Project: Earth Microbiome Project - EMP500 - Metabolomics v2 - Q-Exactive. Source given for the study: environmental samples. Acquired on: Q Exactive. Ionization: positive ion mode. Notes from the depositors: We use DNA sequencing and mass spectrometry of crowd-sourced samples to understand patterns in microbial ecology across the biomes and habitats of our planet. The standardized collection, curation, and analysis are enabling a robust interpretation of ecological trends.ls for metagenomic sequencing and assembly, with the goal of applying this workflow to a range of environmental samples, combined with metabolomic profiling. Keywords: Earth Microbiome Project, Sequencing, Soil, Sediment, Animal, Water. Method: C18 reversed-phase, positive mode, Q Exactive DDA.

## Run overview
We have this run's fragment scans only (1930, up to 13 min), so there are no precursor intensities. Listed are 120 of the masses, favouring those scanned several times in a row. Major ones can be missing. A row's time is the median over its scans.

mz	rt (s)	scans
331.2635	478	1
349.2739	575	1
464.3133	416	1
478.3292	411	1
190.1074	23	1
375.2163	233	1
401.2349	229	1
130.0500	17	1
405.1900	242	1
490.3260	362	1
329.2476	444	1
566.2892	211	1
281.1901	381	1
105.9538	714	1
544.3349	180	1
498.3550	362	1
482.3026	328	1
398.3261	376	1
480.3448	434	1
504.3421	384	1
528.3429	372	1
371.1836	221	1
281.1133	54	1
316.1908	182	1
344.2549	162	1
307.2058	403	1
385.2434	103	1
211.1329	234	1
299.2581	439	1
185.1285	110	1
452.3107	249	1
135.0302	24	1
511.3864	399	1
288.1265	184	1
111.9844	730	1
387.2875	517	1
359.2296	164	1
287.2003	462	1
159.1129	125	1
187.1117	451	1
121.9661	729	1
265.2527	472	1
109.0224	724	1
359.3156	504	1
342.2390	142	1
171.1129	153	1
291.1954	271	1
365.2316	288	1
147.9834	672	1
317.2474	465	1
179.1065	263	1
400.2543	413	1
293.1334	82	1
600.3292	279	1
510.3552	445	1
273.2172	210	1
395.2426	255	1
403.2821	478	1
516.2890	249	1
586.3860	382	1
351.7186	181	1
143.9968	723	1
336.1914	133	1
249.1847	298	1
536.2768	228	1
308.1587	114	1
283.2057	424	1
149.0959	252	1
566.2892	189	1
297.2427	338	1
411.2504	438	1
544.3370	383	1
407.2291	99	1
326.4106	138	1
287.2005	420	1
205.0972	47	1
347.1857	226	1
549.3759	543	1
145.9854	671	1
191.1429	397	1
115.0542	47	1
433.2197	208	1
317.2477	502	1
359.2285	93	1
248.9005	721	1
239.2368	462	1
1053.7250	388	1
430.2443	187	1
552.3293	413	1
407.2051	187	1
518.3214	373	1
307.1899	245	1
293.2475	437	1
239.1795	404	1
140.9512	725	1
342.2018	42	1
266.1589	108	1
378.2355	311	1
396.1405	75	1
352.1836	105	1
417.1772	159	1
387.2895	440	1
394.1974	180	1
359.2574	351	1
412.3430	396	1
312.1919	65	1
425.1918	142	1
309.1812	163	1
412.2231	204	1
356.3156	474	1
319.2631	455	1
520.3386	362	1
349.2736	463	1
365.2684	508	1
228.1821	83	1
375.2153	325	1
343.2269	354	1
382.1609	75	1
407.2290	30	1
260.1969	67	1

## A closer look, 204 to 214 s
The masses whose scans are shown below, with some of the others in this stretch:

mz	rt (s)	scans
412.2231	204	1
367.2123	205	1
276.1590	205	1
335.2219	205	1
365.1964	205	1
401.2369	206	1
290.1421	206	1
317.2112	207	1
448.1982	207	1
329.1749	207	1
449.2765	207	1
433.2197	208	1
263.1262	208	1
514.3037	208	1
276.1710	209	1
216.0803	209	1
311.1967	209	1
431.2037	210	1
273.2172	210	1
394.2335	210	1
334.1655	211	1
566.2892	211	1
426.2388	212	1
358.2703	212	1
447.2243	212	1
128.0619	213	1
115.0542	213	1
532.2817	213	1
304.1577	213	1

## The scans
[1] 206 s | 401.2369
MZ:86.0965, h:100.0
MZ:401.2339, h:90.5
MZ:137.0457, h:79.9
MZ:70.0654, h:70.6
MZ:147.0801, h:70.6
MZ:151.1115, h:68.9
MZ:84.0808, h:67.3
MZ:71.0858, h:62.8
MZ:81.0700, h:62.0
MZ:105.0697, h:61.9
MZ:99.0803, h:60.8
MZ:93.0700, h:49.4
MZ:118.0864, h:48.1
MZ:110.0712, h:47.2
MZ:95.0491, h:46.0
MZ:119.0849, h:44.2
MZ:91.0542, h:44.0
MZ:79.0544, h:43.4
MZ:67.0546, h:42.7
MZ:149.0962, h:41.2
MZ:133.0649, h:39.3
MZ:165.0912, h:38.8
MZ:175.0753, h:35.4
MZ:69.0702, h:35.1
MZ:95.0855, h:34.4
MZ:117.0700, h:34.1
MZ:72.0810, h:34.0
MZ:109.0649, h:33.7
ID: Tentative formulas, best first: C22H33N4OS+ 0.10. Fragments with one fitting formula: 165.0912 C10H13O2+, 151.1115 C10H15O+, 149.0962 C10H13O+, 137.0457 C5H5N4O+, 118.0864 C5H12NO2+, 117.0700 C9H9+, 110.0712 C5H8N3+, 109.0649 C7H9O+, 105.0697 C8H9+, 99.0803 C6H11O+, 95.0855 C7H11+, 95.0491 C6H7O+, 93.0700 C7H9+, 91.0542 C7H7+, 86.0965 C5H12N+, 84.0808 C5H10N+, 81.0700 C6H9+, 79.0544 C6H7+, 72.0810 C4H10N+, 71.0858 C5H11+, 70.0654 C4H8N+, 69.0702 C5H9+, 67.0546 C5H7+. Possible markers: 110.0712 (histidine immonium), 91.0542 (benzyl or tropylium), 84.0808 (lysine or pipecolate immonium).

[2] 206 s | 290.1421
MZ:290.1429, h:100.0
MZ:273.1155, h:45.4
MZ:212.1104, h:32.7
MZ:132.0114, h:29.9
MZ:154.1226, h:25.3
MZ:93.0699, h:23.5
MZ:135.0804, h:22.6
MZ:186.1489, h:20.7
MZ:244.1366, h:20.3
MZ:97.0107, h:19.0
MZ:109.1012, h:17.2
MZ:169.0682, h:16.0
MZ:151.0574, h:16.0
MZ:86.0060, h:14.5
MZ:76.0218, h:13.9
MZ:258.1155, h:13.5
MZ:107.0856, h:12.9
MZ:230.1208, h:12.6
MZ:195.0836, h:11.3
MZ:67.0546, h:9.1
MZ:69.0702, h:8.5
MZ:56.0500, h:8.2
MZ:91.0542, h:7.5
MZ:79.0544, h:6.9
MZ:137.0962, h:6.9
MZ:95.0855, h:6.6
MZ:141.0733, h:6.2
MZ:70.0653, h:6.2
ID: Ion C13H24NO4S+, likely [M+H]+ of C13H23NO4S; structure open. Likely class: Carboxylic acids and derivatives.
Assigned peaks: 56.0500 C3H6N+; 67.0546 C5H7+; 69.0702 C5H9+; 70.0653 C4H8N+; 76.0218 C2H6NS+; 79.0544 C6H7+; 86.0060 C3H4NS+; 91.0542 C7H7+; 93.0699 C7H9+; 95.0855 C7H11+; 97.0107 C5H5S+; 107.0856 C8H11+; 109.1012 C8H13+; 132.0114 C4H6NO2S+; 135.0804 C9H11O+; 137.0962 C9H13O+; 141.0733 C8H13S+; 151.0574 C9H11S+; 154.1226 C9H16NO+; 169.0682 C9H13OS+; 186.1489 C10H20NO2+; 195.0836 C11H15OS+; 212.1104 C11H18NOS+ (C2H6O3 lost); 230.1208 C11H20NO2S+ (C2H4O2 lost); 244.1366 C12H22NO2S+ (CH2O2 lost); 258.1155 C12H20NO3S+ (CH4O lost); 273.1155 C13H21O4S+ (NH3 lost); 290.1429 precursor
Candidates for C13H23NO4S [M+H]+, with the chance of each: COC(=O)CCCCCCCC1NC(C(=O)O)CS1 (in silico), p=0.19; not listed, p=0.81

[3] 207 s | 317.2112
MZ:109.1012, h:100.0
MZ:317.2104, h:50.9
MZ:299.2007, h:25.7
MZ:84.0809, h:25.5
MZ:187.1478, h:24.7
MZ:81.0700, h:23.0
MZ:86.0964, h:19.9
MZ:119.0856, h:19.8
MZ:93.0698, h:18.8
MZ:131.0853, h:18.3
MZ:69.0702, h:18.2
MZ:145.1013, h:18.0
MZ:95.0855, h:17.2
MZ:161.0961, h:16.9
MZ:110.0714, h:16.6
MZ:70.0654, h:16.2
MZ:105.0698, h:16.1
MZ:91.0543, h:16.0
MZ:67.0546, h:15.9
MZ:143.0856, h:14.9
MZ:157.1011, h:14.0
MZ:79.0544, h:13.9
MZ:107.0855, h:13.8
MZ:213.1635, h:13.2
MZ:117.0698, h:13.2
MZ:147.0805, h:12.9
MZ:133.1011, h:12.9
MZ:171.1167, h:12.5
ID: Precursor loses H2O to 299.2007. Fragments with one fitting formula: 171.1167 C13H15+, 157.1011 C12H13+, 145.1013 C11H13+, 143.0856 C11H11+, 133.1011 C10H13+, 131.0853 C10H11+, 119.0856 C9H11+, 117.0698 C9H9+, 110.0714 C5H8N3+, 109.1012 C8H13+, 107.0855 C8H11+, 105.0698 C8H9+, 95.0855 C7H11+, 93.0698 C7H9+, 91.0543 C7H7+, 86.0964 C5H12N+, 84.0809 C5H10N+, 81.0700 C6H9+, 79.0544 C6H7+, 70.0654 C4H8N+, 69.0702 C5H9+, 67.0546 C5H7+. Possible markers: 110.0714 (histidine immonium), 91.0543 (benzyl or tropylium), 86.0964 (leucine or isoleucine immonium).

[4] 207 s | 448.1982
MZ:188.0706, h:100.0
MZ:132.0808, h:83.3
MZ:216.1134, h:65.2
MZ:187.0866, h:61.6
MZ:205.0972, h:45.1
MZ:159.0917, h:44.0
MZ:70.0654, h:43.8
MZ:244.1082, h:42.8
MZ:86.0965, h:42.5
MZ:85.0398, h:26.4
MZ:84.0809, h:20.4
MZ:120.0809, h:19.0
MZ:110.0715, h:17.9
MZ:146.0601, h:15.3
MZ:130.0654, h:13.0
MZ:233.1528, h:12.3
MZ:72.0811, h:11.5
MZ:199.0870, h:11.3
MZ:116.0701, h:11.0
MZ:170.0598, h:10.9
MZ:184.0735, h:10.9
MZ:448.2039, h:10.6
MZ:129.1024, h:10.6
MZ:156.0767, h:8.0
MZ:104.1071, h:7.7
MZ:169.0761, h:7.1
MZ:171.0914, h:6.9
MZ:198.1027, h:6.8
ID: [M+H]+ of C24H25N5O4; probably NCC(=O)NC(Cc1c[nH]c2ccccc12)C(=O)NC(Cc1c[nH]c2ccccc12)C(=O)O or a near isomer. Likely class: Carboxylic acids and derivatives.
Assigned peaks: 70.0654 C4H8N+; 72.0811 C4H10N+; 84.0809 C5H10N+; 85.0398 C3H5N2O+; 86.0965 C5H12N+; 104.1071 C5H14NO+; 110.0715 C5H8N3+; 116.0701 C5H10NO2+; 120.0809 C8H10N+; 129.1024 C6H13N2O+; 130.0654 C9H8N+; 132.0808 C9H10N+; 146.0601 C9H8NO+; 156.0767 C6H10N3O2+; 159.0917 C10H11N2+; 169.0761 C11H9N2+; 170.0598 C11H8NO+; 171.0914 C11H11N2+; 187.0866 C11H11N2O+; 188.0706 C11H10NO2+; 198.1027 C12H12N3+; 199.0870 C12H11N2O+; 205.0972 C11H13N2O2+; 216.1134 C12H14N3O+; 233.1528 C15H21O2+; 244.1082 C13H14N3O2+

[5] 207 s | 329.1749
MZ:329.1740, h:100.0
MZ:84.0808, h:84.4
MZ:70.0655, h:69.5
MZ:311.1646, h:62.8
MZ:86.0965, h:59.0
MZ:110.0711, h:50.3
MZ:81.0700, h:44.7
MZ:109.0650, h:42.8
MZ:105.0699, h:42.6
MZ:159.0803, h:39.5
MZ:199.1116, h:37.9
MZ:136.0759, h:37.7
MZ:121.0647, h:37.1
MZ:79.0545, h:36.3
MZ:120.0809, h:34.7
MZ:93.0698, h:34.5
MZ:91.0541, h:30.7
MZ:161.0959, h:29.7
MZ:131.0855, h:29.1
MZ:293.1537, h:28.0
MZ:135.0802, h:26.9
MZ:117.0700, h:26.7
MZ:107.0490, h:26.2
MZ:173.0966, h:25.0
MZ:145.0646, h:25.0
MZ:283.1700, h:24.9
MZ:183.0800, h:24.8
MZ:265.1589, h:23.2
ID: Precursor loses H2O to 311.1646, 2 H2O to 293.1537, CH2O2 to 283.1700, CH2O2 + H2O to 265.1589. Fragments with one fitting formula: 136.0759 C8H10NO+, 135.0802 C9H11O+, 131.0855 C10H11+, 121.0647 C8H9O+, 120.0809 C8H10N+, 117.0700 C9H9+, 110.0711 C5H8N3+, 109.0650 C7H9O+, 107.0490 C7H7O+, 105.0699 C8H9+, 93.0698 C7H9+, 91.0541 C7H7+, 86.0965 C5H12N+, 84.0808 C5H10N+, 81.0700 C6H9+, 79.0545 C6H7+, 70.0655 C4H8N+. Possible markers: 136.0759 (tyrosine immonium), 120.0809 (phenylalanine immonium), 110.0711 (histidine immonium).

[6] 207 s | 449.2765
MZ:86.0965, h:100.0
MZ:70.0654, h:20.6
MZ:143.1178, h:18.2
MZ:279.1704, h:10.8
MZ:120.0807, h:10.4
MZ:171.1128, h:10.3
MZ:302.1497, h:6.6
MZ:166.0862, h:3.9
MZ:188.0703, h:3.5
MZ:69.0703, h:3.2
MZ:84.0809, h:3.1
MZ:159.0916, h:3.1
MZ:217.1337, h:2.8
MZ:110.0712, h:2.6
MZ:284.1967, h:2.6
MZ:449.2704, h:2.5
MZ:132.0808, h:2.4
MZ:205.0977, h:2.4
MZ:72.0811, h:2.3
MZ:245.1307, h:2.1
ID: Ion C23H37N4O5+, likely [M+H]+ of C23H36N4O5; structure open. Likely class: Polypeptides.
Assigned peaks: 70.0654 C4H8N+; 86.0965 C5H12N+; 120.0807 C8H10N+; 143.1178 C7H15N2O+; 171.1128 C8H15N2O2+; 279.1704 C15H23N2O3+; 302.1497 C16H20N3O3+

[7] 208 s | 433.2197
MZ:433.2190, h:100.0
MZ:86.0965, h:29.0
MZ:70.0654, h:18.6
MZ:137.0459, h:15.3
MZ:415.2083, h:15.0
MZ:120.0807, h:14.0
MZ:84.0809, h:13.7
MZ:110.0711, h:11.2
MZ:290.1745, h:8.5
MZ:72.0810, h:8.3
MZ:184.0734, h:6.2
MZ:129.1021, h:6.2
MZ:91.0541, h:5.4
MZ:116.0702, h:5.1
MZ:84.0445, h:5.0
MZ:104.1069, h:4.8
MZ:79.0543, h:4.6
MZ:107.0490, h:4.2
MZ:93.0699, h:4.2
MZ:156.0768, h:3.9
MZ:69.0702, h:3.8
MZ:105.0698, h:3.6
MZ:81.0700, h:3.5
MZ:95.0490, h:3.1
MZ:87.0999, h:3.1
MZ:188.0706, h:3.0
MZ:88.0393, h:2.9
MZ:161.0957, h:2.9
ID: Tentative formulas, best first: C20H29N6O5+ 0.69. The first would be C20H28N6O5 as [M+H]+. Under C20H29N6O5+: peaks explained: 415.2083 C20H27N6O4+, 290.1745 C17H24NO3+, 188.0706 C11H10NO2+, 161.0957 C11H13O+, 156.0768 C6H10N3O2+, 137.0459 C5H5N4O+, 129.1021 C6H13N2O+, 120.0807 C8H10N+, 116.0702 C5H10NO2+, 110.0711 C5H8N3+, 107.0490 C7H7O+, 105.0698 C8H9+, 104.1069 C5H14NO+, 95.0490 C6H7O+, 93.0699 C7H9+, 91.0541 C7H7+, 88.0393 C3H6NO2+, 86.0965 C5H12N+, 84.0809 C5H10N+, 84.0445 C4H6NO+, 81.0700 C6H9+, 79.0543 C6H7+, 72.0810 C4H10N+, 70.0654 C4H8N+, 69.0702 C5H9+. Precursor loses H2O to 415.2083.

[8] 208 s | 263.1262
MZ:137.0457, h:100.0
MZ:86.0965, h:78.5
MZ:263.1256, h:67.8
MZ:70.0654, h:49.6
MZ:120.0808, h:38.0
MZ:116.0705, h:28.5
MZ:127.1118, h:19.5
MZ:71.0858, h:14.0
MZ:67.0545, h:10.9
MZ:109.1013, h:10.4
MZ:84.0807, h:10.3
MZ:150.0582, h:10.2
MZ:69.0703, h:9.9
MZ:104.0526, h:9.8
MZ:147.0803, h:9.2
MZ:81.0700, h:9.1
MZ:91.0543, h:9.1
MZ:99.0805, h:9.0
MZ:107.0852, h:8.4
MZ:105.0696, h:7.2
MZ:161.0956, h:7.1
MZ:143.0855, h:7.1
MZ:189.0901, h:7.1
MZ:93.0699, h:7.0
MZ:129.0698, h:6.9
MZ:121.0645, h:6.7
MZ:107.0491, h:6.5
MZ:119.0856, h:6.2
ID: Fragments with one fitting formula: 143.0855 C11H11+, 137.0457 C5H5N4O+, 129.0698 C10H9+, 127.1118 C8H15O+, 121.0645 C8H9O+, 120.0808 C8H10N+, 119.0856 C9H11+, 116.0705 C5H10NO2+, 109.1013 C8H13+, 107.0852 C8H11+, 107.0491 C7H7O+, 105.0696 C8H9+, 99.0805 C6H11O+, 93.0699 C7H9+, 91.0543 C7H7+, 86.0965 C5H12N+, 84.0807 C5H10N+, 81.0700 C6H9+, 71.0858 C5H11+, 70.0654 C4H8N+, 69.0703 C5H9+, 67.0545 C5H7+. Possible markers: 120.0808 (phenylalanine immonium), 86.0965 (leucine or isoleucine immonium), 70.0654 (proline immonium).

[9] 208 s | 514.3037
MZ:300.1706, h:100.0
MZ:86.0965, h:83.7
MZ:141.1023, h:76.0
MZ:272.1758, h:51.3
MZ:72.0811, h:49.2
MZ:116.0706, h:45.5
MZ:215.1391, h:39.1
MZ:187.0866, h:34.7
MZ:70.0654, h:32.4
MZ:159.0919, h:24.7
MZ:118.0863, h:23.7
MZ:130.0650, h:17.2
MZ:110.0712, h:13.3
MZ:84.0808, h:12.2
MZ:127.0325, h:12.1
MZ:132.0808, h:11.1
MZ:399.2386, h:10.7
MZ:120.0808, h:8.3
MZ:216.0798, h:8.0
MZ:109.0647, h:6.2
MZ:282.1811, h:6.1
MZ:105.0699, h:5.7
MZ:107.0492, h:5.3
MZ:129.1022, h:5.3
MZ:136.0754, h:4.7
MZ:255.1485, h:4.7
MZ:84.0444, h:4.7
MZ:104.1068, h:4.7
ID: Ion C27H40N5O5+, likely [M+H]+ of C27H39N5O5; structure open.
Assigned peaks: 70.0654 C4H8N+; 72.0811 C4H10N+; 84.0444 C4H6NO+; 84.0808 C5H10N+; 86.0965 C5H12N+; 104.1068 C5H14NO+; 105.0699 C8H9+; 107.0492 C7H7O+; 109.0647 C7H9O+; 110.0712 C5H8N3+; 116.0706 C5H10NO2+; 118.0863 C5H12NO2+; 120.0808 C8H10N+; 129.1022 C6H13N2O+; 130.0650 C9H8N+; 132.0808 C9H10N+; 136.0754 C8H10NO+; 141.1023 C7H13N2O+; 159.0919 C10H11N2+; 187.0866 C11H11N2O+; 215.1391 C10H19N2O3+; 216.0798 C16H10N+; 255.1485 C16H19N2O+; 272.1758 C16H22N3O+; 282.1811 C14H24N3O3+; 300.1706 C17H22N3O2+; 399.2386 C22H31N4O3+
Candidates for C27H39N5O5 [M+H]+, with the chance of each: CC(C)CC(N)C(=O)NC(Cc1c[nH]c2ccccc12)C(=O)NC(C(=O)N1CCCC1C(=O)O)C(C)C (in silico), p=0.10; CCC(C)C(N)C(=O)NC(Cc1c[nH]c2ccccc12)C(=O)NC(C(=O)N1CCCC1C(=O)O)C(C)C (in silico), p=0.04; not listed, p=0.86

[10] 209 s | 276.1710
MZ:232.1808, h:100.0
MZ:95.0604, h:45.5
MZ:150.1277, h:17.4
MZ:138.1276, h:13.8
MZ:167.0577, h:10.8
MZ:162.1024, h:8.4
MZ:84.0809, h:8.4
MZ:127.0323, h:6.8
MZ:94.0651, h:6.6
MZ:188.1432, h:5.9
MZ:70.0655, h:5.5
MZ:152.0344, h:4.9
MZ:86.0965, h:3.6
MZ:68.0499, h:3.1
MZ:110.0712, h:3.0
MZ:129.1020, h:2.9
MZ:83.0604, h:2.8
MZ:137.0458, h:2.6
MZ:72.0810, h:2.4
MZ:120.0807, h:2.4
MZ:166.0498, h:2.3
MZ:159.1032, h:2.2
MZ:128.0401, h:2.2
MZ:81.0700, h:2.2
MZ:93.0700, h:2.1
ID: Composition C15H22N3O2+; not identified further.
Assigned peaks: 70.0655 C4H8N+; 84.0809 C5H10N+; 94.0651 C6H8N+; 95.0604 C5H7N2+; 138.1276 C9H16N+; 150.1277 C10H16N+; 162.1024 C9H12N3+; 188.1432 C13H18N+ (C2H4N2O2 lost); 232.1808 C14H22N3+ (CO2 lost)
Candidates for C15H21N3O2 [M+H]+, with the chance of each: CCCCCc1cccn1C(Cc1cnc[nH]1)C(=O)O (in silico), p=0.12; not listed, p=0.88

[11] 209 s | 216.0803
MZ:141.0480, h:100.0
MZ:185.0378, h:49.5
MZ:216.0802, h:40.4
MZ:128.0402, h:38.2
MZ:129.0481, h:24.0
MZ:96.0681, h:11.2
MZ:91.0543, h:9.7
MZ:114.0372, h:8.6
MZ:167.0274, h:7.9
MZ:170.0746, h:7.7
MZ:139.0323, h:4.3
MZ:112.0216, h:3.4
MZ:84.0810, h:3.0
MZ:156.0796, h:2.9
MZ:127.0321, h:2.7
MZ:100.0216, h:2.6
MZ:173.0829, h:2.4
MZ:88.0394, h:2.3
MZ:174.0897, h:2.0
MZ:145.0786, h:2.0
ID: Composition C8H14N3O2S+; not identified further. Likely class: Carboxylic acids and derivatives.
Assigned peaks: 91.0543 C7H7+; 114.0372 C5H8NS+; 129.0481 C5H9N2S+ (C3H5NO2 lost); 139.0323 C6H7N2S+ (C2H7NO2 lost); 141.0480 C6H9N2S+ (C2H5NO2 lost); 167.0274 C7H7N2OS+; 170.0746 C7H12N3S+ (CH2O2 lost); 185.0378 C7H9N2O2S+ (CH5N lost); 216.0802 precursor

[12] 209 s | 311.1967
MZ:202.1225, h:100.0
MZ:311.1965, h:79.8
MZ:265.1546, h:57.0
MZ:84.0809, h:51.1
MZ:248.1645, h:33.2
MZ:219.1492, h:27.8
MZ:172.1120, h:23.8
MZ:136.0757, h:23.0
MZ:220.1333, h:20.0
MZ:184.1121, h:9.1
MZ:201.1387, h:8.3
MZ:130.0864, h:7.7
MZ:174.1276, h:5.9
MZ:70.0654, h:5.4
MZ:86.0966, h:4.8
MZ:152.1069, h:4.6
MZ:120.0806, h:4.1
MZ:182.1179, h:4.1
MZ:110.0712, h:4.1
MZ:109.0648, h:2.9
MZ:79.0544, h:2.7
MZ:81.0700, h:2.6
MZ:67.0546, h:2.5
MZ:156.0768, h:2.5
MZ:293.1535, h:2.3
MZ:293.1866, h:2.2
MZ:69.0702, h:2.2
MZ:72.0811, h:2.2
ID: Ion C16H27N2O4+, likely [M+H]+ of C16H26N2O4; structure open.
Assigned peaks: 70.0654 C4H8N+; 84.0809 C5H10N+; 86.0966 C5H12N+; 120.0806 C8H10N+; 130.0864 C6H12NO2+; 136.0757 C8H10NO+; 152.1069 C9H14NO+; 174.1276 C12H16N+; 182.1179 C10H16NO2+; 184.1121 C13H14N+; 201.1387 C13H17N2+; 202.1225 C13H16NO+; 219.1492 C13H19N2O+ (C3H8O3 lost); 220.1333 C13H18NO2+ (C3H9NO2 lost); 248.1645 C15H22NO2+ (CH5NO2 lost); 265.1546 C14H21N2O3+ (C2H6O lost); 311.1965 precursor

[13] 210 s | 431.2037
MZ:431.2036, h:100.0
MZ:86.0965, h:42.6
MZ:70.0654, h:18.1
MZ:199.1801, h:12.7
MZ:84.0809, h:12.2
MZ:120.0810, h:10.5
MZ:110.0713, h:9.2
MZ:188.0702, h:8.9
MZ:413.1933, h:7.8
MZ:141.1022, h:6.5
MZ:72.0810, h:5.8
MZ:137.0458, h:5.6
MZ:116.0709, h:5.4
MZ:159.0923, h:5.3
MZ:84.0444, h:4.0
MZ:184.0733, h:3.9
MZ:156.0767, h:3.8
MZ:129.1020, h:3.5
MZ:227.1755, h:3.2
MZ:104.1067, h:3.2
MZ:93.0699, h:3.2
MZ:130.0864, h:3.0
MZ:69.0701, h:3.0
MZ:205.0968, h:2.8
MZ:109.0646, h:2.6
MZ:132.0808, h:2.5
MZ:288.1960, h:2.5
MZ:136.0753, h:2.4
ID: Tentative formulas, best first: C20H27N6O5+ 0.65. The first would be C20H26N6O5 as [M+H]+. Under C20H27N6O5+: assigned ions: 413.1933 C20H25N6O4+, 227.1755 C12H23N2O2+, 205.0968 C11H13N2O2+, 188.0702 C11H10NO2+, 159.0923 C10H11N2+, 156.0767 C6H10N3O2+, 141.1022 C7H13N2O+, 137.0458 C5H5N4O+, 136.0753 C8H10NO+, 132.0808 C9H10N+, 130.0864 C6H12NO2+, 129.1020 C6H13N2O+, 120.0810 C8H10N+, 116.0709 C5H10NO2+, 110.0713 C5H8N3+, 109.0646 C7H9O+, 104.1067 C5H14NO+, 93.0699 C7H9+, 86.0965 C5H12N+, 84.0809 C5H10N+, 84.0444 C4H6NO+, 72.0810 C4H10N+, 70.0654 C4H8N+, 69.0701 C5H9+. Precursor loses H2O to 413.1933.

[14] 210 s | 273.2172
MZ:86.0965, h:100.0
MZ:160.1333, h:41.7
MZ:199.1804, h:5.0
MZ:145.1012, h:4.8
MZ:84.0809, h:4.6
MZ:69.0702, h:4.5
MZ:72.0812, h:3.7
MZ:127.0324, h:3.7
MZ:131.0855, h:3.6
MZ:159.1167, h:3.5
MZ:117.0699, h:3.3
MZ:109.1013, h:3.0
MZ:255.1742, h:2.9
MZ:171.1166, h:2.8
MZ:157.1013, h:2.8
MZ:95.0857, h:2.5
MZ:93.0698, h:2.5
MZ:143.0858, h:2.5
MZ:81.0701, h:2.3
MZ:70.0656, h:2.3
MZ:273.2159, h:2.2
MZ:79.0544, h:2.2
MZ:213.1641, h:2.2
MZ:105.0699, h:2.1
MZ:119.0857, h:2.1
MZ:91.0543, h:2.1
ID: Ion C14H29N2O3+, likely [M+H]+ of C14H28N2O3; structure open. Likely class: Carboxylic acids and derivatives.
Assigned peaks: 69.0702 C5H9+; 84.0809 C5H10N+; 86.0965 C5H12N+; 145.1012 C11H13+; 160.1333 C8H18NO2+; 199.1804 C11H23N2O+ (C3H6O2 lost); 273.2159 precursor

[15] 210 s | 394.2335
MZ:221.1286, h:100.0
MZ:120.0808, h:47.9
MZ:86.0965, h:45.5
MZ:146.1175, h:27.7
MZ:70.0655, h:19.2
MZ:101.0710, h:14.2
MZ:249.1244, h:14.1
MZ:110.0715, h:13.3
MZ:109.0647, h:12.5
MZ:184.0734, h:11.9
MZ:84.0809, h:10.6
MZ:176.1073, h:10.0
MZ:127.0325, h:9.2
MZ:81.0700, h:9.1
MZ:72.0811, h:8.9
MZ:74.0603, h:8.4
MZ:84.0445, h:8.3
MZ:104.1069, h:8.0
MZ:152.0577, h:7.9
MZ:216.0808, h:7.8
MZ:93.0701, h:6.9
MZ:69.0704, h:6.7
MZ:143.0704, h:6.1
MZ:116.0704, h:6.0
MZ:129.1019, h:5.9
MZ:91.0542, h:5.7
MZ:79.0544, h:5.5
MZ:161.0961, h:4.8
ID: Ion C20H32N3O5+, likely [M+H]+ of C20H31N3O5; structure open.
Assigned peaks: 69.0704 C5H9+; 70.0655 C4H8N+; 72.0811 C4H10N+; 74.0603 C3H8NO+; 79.0544 C6H7+; 81.0700 C6H9+; 84.0445 C4H6NO+; 84.0809 C5H10N+; 86.0965 C5H12N+; 91.0542 C7H7+; 93.0701 C7H9+; 101.0710 C4H9N2O+; 104.1069 C5H14NO+; 109.0647 C7H9O+; 110.0715 C5H8N3+; 116.0704 C5H10NO2+; 120.0808 C8H10N+; 129.1019 C6H13N2O+; 143.0704 C7H11O3+; 146.1175 C7H16NO2+; 161.0961 C11H13O+; 176.1073 C11H14NO+; 216.0808 C16H10N+; 221.1286 C12H17N2O2+; 249.1244 C13H17N2O3+
Candidates for C20H31N3O5 [M+H]+, with the chance of each: COC(=O)C(CC(C)C)NC(=O)C(Cc1ccccc1)NC(=O)C(N)C(C)O (in silico), p=0.15; CCC(C)C(NC(=O)C(Cc1ccccc1)NC(=O)C(N)C(C)O)C(=O)OC (in silico), p=0.06; not listed, p=0.79

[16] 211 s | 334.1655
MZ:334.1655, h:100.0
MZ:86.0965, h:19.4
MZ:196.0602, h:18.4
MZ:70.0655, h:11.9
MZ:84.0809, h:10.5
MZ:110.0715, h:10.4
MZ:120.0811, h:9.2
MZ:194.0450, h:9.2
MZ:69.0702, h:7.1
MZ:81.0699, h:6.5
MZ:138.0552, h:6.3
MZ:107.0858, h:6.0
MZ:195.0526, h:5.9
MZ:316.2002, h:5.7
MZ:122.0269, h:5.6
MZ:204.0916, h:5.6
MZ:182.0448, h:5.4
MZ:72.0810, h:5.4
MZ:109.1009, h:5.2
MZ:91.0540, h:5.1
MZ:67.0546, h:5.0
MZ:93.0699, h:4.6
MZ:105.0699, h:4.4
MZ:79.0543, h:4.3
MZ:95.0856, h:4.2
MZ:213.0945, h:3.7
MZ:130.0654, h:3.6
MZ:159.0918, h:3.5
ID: Tentative formulas, best first: C18H24NO5+ 0.53. Under C18H24NO5+: assigned product ions: 196.0602 C9H10NO4+, 194.0450 C9H8NO4+, 182.0448 C8H8NO4+, 109.1009 C8H13+, 107.0858 C8H11+, 105.0699 C8H9+, 95.0856 C7H11+, 93.0699 C7H9+, 91.0540 C7H7+, 81.0699 C6H9+, 79.0543 C6H7+, 69.0702 C5H9+, 67.0546 C5H7+.

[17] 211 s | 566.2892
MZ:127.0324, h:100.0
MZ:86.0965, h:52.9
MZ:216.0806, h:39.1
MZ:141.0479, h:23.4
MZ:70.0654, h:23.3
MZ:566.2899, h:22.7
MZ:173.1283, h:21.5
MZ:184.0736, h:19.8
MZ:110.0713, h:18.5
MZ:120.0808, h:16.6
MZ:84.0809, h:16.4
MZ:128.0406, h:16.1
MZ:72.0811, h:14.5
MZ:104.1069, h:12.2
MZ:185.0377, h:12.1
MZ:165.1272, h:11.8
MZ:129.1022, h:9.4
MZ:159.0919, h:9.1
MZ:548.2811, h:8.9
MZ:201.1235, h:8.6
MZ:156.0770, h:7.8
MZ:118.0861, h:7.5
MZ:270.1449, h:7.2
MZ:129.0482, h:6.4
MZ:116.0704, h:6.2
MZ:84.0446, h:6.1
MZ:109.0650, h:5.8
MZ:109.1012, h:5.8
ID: Tentative formulas, best first: C28H44N3O7S+ 0.80. The first would be C28H43N3O7S as [M+H]+. Under C28H44N3O7S+: fragments: 270.1449 C12H20N3O4+, 201.1235 C9H17N2O3+, 173.1283 C8H17N2O2+, 165.1272 C11H17O+, 159.0919 C10H11N2+, 156.0770 C6H10N3O2+, 141.0479 C6H9N2S+, 129.1022 C6H13N2O+, 129.0482 C5H9N2S+, 127.0324 C5H7N2S+, 120.0808 C8H10N+, 118.0861 C5H12NO2+, 116.0704 C5H10NO2+, 110.0713 C5H8N3+, 109.1012 C8H13+, 109.0650 C7H9O+, 104.1069 C5H14NO+, 86.0965 C5H12N+, 84.0809 C5H10N+, 84.0446 C4H6NO+, 72.0811 C4H10N+, 70.0654 C4H8N+.

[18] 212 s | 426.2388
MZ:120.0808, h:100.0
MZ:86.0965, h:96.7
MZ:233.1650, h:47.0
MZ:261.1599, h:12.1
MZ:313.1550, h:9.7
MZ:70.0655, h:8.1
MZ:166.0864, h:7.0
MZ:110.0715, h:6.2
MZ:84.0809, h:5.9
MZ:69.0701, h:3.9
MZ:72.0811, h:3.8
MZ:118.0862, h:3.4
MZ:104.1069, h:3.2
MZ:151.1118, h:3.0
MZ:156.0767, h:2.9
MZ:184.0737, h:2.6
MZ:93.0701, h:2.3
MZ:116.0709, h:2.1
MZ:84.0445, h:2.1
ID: Ion C24H32N3O4+, likely [M+H]+ of C24H31N3O4; structure open. Likely class: Polypeptides.
Assigned peaks: 70.0655 C4H8N+; 84.0809 C5H10N+; 86.0965 C5H12N+; 110.0715 C5H8N3+; 120.0808 C8H10N+; 166.0864 C9H12NO2+; 233.1650 C14H21N2O+; 261.1599 C15H21N2O2+; 313.1550 C18H21N2O3+
Candidates for C24H31N3O4 [M+H]+, with the chance of each: Phe-Leu-Phe, CC(C)CC(NC(=O)C(N)Cc1ccccc1)C(=O)NC(Cc1ccccc1)C(=O)O, p=0.25; Leu-Phe-Phe, CC(C)CC(N)C(=O)NC(Cc1ccccc1)C(=O)NC(Cc1ccccc1)C(=O)O, p=0.14; Phe-Phe-Leu, CC(C)CC(NC(=O)C(Cc1ccccc1)NC(=O)C(N)Cc1ccccc1)C(=O)O, p=0.04; Phe-Ile-Phe, CCC(C)C(NC(=O)C(N)Cc1ccccc1)C(=O)NC(Cc1ccccc1)C(=O)O, p=0.03; not listed, p=0.54

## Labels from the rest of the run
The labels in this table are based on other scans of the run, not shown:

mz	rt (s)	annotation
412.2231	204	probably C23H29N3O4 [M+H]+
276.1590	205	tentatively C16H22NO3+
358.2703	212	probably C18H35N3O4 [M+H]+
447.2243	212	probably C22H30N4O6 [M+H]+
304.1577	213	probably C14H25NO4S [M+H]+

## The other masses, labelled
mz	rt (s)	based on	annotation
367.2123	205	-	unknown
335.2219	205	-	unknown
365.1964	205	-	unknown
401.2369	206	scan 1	unknown
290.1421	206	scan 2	probably C13H23NO4S [M+H]+
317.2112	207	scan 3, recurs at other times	unknown (perhaps background, or a peak's tail)
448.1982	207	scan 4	likely NCC(=O)NC(Cc1c[nH]c2ccccc12)C(=O)NC(Cc1c[nH]c2ccccc12)C(=O)O or an isomer, C24H25N5O4 [M+H]+
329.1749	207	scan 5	unknown
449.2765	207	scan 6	probably C23H36N4O5 [M+H]+
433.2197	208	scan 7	unknown
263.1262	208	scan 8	unknown
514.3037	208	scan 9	probably C27H39N5O5 [M+H]+
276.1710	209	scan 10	C15H22N3O2+
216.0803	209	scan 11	C8H14N3O2S+
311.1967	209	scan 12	probably C16H26N2O4 [M+H]+
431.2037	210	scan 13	unknown
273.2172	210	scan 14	probably C14H28N2O3 [M+H]+
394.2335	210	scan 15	probably C20H31N3O5 [M+H]+
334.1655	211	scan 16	unknown
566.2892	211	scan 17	unknown
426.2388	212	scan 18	probably C24H31N3O4 [M+H]+
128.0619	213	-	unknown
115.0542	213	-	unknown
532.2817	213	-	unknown